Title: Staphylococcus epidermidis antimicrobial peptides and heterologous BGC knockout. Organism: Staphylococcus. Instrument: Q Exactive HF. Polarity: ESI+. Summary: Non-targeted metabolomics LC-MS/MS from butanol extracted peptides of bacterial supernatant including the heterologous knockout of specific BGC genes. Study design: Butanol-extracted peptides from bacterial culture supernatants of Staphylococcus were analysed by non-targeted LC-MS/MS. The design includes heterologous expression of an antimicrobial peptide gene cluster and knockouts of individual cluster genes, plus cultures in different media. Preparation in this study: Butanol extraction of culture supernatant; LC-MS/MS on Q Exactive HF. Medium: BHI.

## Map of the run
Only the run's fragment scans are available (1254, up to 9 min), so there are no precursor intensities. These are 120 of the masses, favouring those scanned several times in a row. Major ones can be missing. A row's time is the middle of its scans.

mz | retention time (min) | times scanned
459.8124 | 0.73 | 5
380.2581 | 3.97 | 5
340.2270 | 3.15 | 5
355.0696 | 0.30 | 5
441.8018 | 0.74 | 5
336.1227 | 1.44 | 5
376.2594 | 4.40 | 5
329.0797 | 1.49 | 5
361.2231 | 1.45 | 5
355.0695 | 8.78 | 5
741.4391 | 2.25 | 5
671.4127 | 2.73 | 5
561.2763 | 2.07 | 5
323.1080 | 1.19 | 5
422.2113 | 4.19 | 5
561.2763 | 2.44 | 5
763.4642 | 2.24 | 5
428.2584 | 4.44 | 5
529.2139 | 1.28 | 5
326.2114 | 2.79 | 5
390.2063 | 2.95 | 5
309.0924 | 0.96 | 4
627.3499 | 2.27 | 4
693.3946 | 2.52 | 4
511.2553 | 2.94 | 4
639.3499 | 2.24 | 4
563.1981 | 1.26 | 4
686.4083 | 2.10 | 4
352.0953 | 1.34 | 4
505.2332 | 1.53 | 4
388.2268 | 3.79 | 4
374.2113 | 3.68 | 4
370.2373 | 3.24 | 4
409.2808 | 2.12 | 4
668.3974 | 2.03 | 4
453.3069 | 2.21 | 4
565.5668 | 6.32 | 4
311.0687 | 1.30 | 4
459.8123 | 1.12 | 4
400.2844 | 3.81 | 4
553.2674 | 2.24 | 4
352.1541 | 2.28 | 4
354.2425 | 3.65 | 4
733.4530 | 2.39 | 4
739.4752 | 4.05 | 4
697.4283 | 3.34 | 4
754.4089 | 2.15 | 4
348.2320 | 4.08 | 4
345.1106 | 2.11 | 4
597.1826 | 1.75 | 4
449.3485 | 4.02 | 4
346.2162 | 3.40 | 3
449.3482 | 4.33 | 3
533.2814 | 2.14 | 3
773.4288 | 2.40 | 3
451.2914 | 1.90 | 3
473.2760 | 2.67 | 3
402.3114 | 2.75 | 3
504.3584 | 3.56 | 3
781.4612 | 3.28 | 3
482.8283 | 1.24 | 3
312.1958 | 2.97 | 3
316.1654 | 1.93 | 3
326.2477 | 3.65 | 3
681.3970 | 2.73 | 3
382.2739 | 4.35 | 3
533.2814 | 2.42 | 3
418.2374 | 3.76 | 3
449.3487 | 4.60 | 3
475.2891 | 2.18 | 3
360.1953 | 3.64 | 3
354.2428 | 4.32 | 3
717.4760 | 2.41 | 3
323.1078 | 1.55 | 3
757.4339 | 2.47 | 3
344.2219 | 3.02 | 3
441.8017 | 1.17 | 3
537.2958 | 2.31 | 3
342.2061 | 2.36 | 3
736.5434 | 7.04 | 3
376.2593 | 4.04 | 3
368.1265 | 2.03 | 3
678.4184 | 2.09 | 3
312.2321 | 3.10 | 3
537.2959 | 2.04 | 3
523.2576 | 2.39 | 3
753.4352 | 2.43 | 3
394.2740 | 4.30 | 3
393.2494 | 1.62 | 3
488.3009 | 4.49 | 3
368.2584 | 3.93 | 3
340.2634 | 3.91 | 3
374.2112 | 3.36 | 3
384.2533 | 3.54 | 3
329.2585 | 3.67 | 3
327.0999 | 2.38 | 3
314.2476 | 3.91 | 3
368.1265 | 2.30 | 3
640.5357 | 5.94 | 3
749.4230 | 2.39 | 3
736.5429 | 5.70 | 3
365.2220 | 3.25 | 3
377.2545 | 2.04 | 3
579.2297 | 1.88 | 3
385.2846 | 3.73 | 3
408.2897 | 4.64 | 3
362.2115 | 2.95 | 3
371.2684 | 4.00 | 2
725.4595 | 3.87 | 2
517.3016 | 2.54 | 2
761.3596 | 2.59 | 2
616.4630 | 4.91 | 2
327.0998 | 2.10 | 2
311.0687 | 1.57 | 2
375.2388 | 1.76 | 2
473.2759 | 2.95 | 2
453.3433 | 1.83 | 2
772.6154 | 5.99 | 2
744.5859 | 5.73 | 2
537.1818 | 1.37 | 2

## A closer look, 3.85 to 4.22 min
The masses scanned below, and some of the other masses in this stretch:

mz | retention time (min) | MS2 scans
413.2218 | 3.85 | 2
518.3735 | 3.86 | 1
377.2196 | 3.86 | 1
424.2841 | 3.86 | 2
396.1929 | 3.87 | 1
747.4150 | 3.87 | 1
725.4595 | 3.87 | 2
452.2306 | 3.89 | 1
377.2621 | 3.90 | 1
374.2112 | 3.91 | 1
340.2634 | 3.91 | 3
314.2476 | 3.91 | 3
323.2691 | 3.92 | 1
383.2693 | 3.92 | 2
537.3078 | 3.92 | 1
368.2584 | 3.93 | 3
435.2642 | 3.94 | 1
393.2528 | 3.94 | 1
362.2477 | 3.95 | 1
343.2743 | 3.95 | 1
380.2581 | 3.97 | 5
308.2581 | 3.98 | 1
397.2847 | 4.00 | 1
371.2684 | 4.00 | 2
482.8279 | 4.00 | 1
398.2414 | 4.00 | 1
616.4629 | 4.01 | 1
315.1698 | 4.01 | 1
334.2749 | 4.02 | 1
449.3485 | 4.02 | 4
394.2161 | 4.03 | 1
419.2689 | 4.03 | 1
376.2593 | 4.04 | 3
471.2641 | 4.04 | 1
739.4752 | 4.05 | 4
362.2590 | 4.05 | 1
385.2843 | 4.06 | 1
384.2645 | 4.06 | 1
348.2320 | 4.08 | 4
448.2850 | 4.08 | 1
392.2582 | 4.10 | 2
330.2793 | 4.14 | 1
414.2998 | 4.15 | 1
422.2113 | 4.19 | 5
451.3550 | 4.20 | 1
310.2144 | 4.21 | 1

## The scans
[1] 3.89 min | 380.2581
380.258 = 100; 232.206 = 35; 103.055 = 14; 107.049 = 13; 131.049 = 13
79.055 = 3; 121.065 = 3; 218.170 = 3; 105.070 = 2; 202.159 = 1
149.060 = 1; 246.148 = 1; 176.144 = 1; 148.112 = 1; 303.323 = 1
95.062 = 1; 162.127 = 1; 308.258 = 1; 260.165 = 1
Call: Ion formula C25H34NO2+; adduct and structure open. Estimated probability 0.99.

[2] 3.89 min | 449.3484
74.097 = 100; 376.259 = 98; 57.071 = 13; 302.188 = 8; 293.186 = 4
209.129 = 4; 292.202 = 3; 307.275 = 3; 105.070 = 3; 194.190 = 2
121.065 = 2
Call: Ranked ion formulas (unconfirmed): C25H45N4O3+ 0.73. Top candidate: [M+H]+ of C25H44N4O3. By mass alone: 74.097 C4H12N+.

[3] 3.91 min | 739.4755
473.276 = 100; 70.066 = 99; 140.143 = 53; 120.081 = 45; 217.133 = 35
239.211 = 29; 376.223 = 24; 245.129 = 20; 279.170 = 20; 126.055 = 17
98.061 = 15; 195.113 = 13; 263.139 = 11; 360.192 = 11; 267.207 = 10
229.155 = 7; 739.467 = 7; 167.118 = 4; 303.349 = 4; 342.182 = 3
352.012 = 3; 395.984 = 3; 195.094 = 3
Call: Ion C40H63N6O7+, likely [M+H]+ of C40H62N6O7; structure open. Estimated probability 0.93. Class: Polypeptides.

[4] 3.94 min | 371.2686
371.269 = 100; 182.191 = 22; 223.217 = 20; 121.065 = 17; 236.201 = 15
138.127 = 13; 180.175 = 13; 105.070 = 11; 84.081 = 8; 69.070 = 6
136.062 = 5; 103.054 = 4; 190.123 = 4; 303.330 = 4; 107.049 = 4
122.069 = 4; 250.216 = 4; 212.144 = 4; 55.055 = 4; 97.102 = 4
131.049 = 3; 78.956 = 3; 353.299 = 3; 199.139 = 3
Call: Ion formula probably C23H35N2O2+. A better scan would help confirm this. Estimated probability 0.65.

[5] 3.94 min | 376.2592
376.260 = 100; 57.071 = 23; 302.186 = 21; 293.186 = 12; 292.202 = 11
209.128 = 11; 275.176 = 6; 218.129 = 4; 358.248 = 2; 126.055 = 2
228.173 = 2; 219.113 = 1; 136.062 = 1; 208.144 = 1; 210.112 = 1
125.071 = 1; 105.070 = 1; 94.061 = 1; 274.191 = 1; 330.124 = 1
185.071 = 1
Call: [M+H]+ of C21H33N3O3, probably CC(C)(C)C(=O)Nc1cc(NC(=O)C(C)(C)C)cc(NC(=O)C(C)(C)C)c1. Estimated probability 0.75. Class: Benzene and substituted derivatives.
Chance of each structure for C21H33N3O3 [M+H]+:
  CC(C)(C)C(=O)Nc1cc(NC(=O)C(C)(C)C)cc(NC(=O)C(C)(C)C)c1, p=75%
  not listed, p=25%

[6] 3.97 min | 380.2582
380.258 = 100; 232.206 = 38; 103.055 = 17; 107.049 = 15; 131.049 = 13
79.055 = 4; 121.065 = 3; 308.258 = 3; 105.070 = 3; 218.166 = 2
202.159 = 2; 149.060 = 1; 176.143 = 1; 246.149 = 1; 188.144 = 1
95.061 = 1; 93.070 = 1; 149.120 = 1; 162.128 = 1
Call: Ion formula C25H34NO2+; adduct and structure open. Estimated probability 0.99.

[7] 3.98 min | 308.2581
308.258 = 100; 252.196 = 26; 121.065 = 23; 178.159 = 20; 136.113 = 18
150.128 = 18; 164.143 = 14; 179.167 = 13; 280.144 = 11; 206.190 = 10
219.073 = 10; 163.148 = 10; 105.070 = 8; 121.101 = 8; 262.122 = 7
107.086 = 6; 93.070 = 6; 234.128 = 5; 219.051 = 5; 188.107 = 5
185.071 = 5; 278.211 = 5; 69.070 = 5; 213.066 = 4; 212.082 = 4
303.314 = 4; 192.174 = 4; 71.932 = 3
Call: Ion C19H34NO2+, likely [M+H]+ of C19H33NO2; structure open. Estimated probability 0.83.

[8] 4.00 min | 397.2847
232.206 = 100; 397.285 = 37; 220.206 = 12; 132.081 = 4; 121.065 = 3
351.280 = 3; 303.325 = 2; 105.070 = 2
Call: Ion C25H37N2O2+, likely [M+H]+ of C25H36N2O2; structure open. Estimated probability 0.87. Class: Carboxylic acids and derivatives.

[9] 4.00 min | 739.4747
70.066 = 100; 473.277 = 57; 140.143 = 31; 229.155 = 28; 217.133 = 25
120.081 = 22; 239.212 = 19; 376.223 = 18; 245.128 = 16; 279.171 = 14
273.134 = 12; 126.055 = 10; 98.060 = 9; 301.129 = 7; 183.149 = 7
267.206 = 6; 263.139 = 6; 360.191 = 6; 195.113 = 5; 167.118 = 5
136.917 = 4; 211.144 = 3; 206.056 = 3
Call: Ion C40H63N6O7+, likely [M+H]+ of C40H62N6O7; structure open. Estimated probability 0.93. Class: Polypeptides.

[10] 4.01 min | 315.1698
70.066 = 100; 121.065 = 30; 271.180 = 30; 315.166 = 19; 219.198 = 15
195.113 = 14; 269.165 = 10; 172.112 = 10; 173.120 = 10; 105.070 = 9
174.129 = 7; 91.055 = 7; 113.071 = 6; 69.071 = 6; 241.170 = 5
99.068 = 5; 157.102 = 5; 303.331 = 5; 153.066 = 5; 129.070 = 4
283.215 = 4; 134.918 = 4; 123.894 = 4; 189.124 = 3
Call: Ion formula C18H23N2O3+; adduct and structure open. A better scan would help confirm this. Estimated probability 0.90.

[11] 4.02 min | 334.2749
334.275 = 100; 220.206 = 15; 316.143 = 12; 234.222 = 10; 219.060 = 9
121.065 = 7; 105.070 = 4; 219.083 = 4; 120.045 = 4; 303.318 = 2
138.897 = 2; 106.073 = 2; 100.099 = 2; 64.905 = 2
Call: Ion formula probably C21H36NO2+. A better scan would help confirm this. Estimated probability 0.80.

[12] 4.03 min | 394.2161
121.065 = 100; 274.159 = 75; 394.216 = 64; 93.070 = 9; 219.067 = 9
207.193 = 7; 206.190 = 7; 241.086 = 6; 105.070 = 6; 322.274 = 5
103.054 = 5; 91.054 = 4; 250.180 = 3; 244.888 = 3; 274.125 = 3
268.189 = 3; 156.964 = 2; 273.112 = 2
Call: Ranked ion formulas (unconfirmed): C20H32N3O3S+ 0.29. By mass alone: 121.065 C8H9O+, 105.070 C8H9+, 103.054 C8H7+, 93.070 C7H9+.

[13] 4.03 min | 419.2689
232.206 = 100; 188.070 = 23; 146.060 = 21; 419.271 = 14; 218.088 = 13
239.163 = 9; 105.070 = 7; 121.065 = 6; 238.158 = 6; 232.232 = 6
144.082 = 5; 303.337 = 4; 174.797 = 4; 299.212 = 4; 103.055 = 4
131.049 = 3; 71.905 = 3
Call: By mass alone: 121.065 C8H9O+, 105.070 C8H9+.

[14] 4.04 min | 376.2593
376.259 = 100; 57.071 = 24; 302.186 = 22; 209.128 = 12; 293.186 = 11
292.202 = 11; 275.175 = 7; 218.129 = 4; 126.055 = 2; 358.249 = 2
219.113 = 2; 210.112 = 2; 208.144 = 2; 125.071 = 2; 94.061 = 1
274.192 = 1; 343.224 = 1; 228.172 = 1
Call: [M+H]+ of C21H33N3O3, probably CC(C)(C)C(=O)Nc1cc(NC(=O)C(C)(C)C)cc(NC(=O)C(C)(C)C)c1. Estimated probability 0.75. Class: Benzene and substituted derivatives.
Chance of each structure for C21H33N3O3 [M+H]+:
  CC(C)(C)C(=O)Nc1cc(NC(=O)C(C)(C)C)cc(NC(=O)C(C)(C)C)c1, p=75%
  not listed, p=25%

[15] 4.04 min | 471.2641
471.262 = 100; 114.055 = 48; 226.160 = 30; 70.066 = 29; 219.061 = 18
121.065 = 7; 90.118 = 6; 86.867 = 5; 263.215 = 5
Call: By mass alone: 121.065 C8H9O+, 114.055 C5H8NO2+, 70.066 C4H8N+. Possible markers: 70.066 (proline immonium).

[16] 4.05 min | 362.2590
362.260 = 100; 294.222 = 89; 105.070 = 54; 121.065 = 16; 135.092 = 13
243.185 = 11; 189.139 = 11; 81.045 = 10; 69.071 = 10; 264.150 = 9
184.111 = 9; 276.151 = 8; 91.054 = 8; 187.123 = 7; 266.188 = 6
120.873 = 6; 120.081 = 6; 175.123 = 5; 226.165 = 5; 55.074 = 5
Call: Level 4: C24H32N3+.

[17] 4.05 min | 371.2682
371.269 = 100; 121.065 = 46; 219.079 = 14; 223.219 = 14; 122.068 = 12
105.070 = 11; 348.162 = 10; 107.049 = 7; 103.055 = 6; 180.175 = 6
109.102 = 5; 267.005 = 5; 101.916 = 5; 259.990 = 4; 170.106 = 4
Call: Ion formula probably C23H35N2O2+. A better scan would help confirm this. Estimated probability 0.67.

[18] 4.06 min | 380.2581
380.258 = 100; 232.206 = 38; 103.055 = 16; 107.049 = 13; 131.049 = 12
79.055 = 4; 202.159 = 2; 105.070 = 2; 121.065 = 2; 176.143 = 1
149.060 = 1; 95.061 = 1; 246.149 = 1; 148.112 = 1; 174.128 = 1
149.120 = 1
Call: Ion formula C25H34NO2+; adduct and structure open. Estimated probability 0.99.

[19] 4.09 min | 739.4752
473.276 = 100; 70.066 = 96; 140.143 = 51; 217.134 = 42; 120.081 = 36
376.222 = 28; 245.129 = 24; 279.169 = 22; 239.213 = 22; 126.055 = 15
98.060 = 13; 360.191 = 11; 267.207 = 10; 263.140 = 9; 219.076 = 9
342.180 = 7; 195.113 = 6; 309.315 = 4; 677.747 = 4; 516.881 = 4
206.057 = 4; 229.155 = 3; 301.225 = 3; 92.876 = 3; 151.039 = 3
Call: Ion C40H63N6O7+, likely [M+H]+ of C40H62N6O7; structure open. Estimated probability 0.93. Class: Polypeptides.

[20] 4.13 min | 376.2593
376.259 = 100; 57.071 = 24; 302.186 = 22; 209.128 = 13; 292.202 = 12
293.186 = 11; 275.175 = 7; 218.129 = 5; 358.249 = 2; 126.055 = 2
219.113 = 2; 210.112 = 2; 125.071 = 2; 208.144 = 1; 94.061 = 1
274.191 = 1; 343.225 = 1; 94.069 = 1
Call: [M+H]+ of C21H33N3O3, probably CC(C)(C)C(=O)Nc1cc(NC(=O)C(C)(C)C)cc(NC(=O)C(C)(C)C)c1. Estimated probability 0.75. Class: Benzene and substituted derivatives.
Chance of each structure for C21H33N3O3 [M+H]+:
  CC(C)(C)C(=O)Nc1cc(NC(=O)C(C)(C)C)cc(NC(=O)C(C)(C)C)c1, p=75%
  not listed, p=25%

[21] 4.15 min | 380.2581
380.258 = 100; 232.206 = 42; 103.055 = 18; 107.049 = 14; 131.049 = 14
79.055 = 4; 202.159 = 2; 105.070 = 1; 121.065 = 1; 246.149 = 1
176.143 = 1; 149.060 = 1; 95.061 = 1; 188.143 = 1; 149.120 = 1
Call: Ion formula C25H34NO2+; adduct and structure open. Estimated probability 0.99.

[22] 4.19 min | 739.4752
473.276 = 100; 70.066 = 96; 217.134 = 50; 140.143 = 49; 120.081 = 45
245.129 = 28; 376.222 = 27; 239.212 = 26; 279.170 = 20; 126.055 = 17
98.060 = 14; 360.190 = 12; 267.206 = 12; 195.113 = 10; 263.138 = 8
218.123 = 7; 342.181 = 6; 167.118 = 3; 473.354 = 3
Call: Ion C40H63N6O7+, likely [M+H]+ of C40H62N6O7; structure open. Estimated probability 0.93. Class: Polypeptides.

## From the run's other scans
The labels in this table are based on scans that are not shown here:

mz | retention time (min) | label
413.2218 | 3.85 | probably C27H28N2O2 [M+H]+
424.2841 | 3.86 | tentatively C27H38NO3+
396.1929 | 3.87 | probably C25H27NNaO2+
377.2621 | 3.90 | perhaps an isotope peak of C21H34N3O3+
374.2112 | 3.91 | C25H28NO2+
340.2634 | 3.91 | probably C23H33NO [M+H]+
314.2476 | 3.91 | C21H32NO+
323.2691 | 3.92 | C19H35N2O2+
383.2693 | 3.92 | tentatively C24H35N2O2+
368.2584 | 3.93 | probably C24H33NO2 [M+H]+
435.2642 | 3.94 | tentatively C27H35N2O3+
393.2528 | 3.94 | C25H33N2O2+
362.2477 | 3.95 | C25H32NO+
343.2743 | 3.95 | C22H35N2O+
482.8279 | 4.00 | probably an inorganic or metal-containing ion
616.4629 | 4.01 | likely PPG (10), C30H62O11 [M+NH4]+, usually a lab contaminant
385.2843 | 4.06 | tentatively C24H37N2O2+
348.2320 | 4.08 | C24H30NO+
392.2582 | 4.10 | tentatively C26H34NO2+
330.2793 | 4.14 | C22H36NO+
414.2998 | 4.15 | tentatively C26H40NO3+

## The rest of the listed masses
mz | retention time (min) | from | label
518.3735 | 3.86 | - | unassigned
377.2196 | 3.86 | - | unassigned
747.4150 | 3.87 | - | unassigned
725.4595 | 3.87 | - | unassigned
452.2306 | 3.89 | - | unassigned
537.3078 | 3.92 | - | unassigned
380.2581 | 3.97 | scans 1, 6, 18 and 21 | C25H34NO2+
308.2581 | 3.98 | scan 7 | probably C19H33NO2 [M+H]+
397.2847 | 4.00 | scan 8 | probably C25H36N2O2 [M+H]+
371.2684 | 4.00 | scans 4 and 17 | tentatively C23H35N2O2+
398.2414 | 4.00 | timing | probably [M+Na]+ of the molecule that gives 376.2593 (C21H33N3O3), usually a lab contaminant
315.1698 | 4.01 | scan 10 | probably C18H23N2O3+
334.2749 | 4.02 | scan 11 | tentatively C21H36NO2+
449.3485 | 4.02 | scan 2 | unassigned
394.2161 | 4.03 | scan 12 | unassigned
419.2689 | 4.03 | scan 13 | unassigned
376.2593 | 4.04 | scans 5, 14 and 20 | likely CC(C)(C)C(=O)Nc1cc(NC(=O)C(C)(C)C)cc(NC(=O)C(C)(C)C)c1, C21H33N3O3 [M+H]+, usually a lab contaminant
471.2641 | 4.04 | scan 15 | unassigned
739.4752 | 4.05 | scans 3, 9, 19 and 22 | probably C40H62N6O7 [M+H]+
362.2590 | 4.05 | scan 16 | C24H32N3+
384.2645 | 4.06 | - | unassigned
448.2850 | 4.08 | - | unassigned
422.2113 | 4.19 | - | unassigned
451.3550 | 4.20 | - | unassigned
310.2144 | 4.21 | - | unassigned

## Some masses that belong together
- At 4.04 min, 2 masses probably come from one molecule, likely CC(C)(C)C(=O)Nc1cc(NC(=O)C(C)(C)C)cc(NC(=O)C(C)(C)C)c1 (C21H33N3O3), usually a lab contaminant: 376.2593 [M+H]+ and 398.2414 [M+Na]+.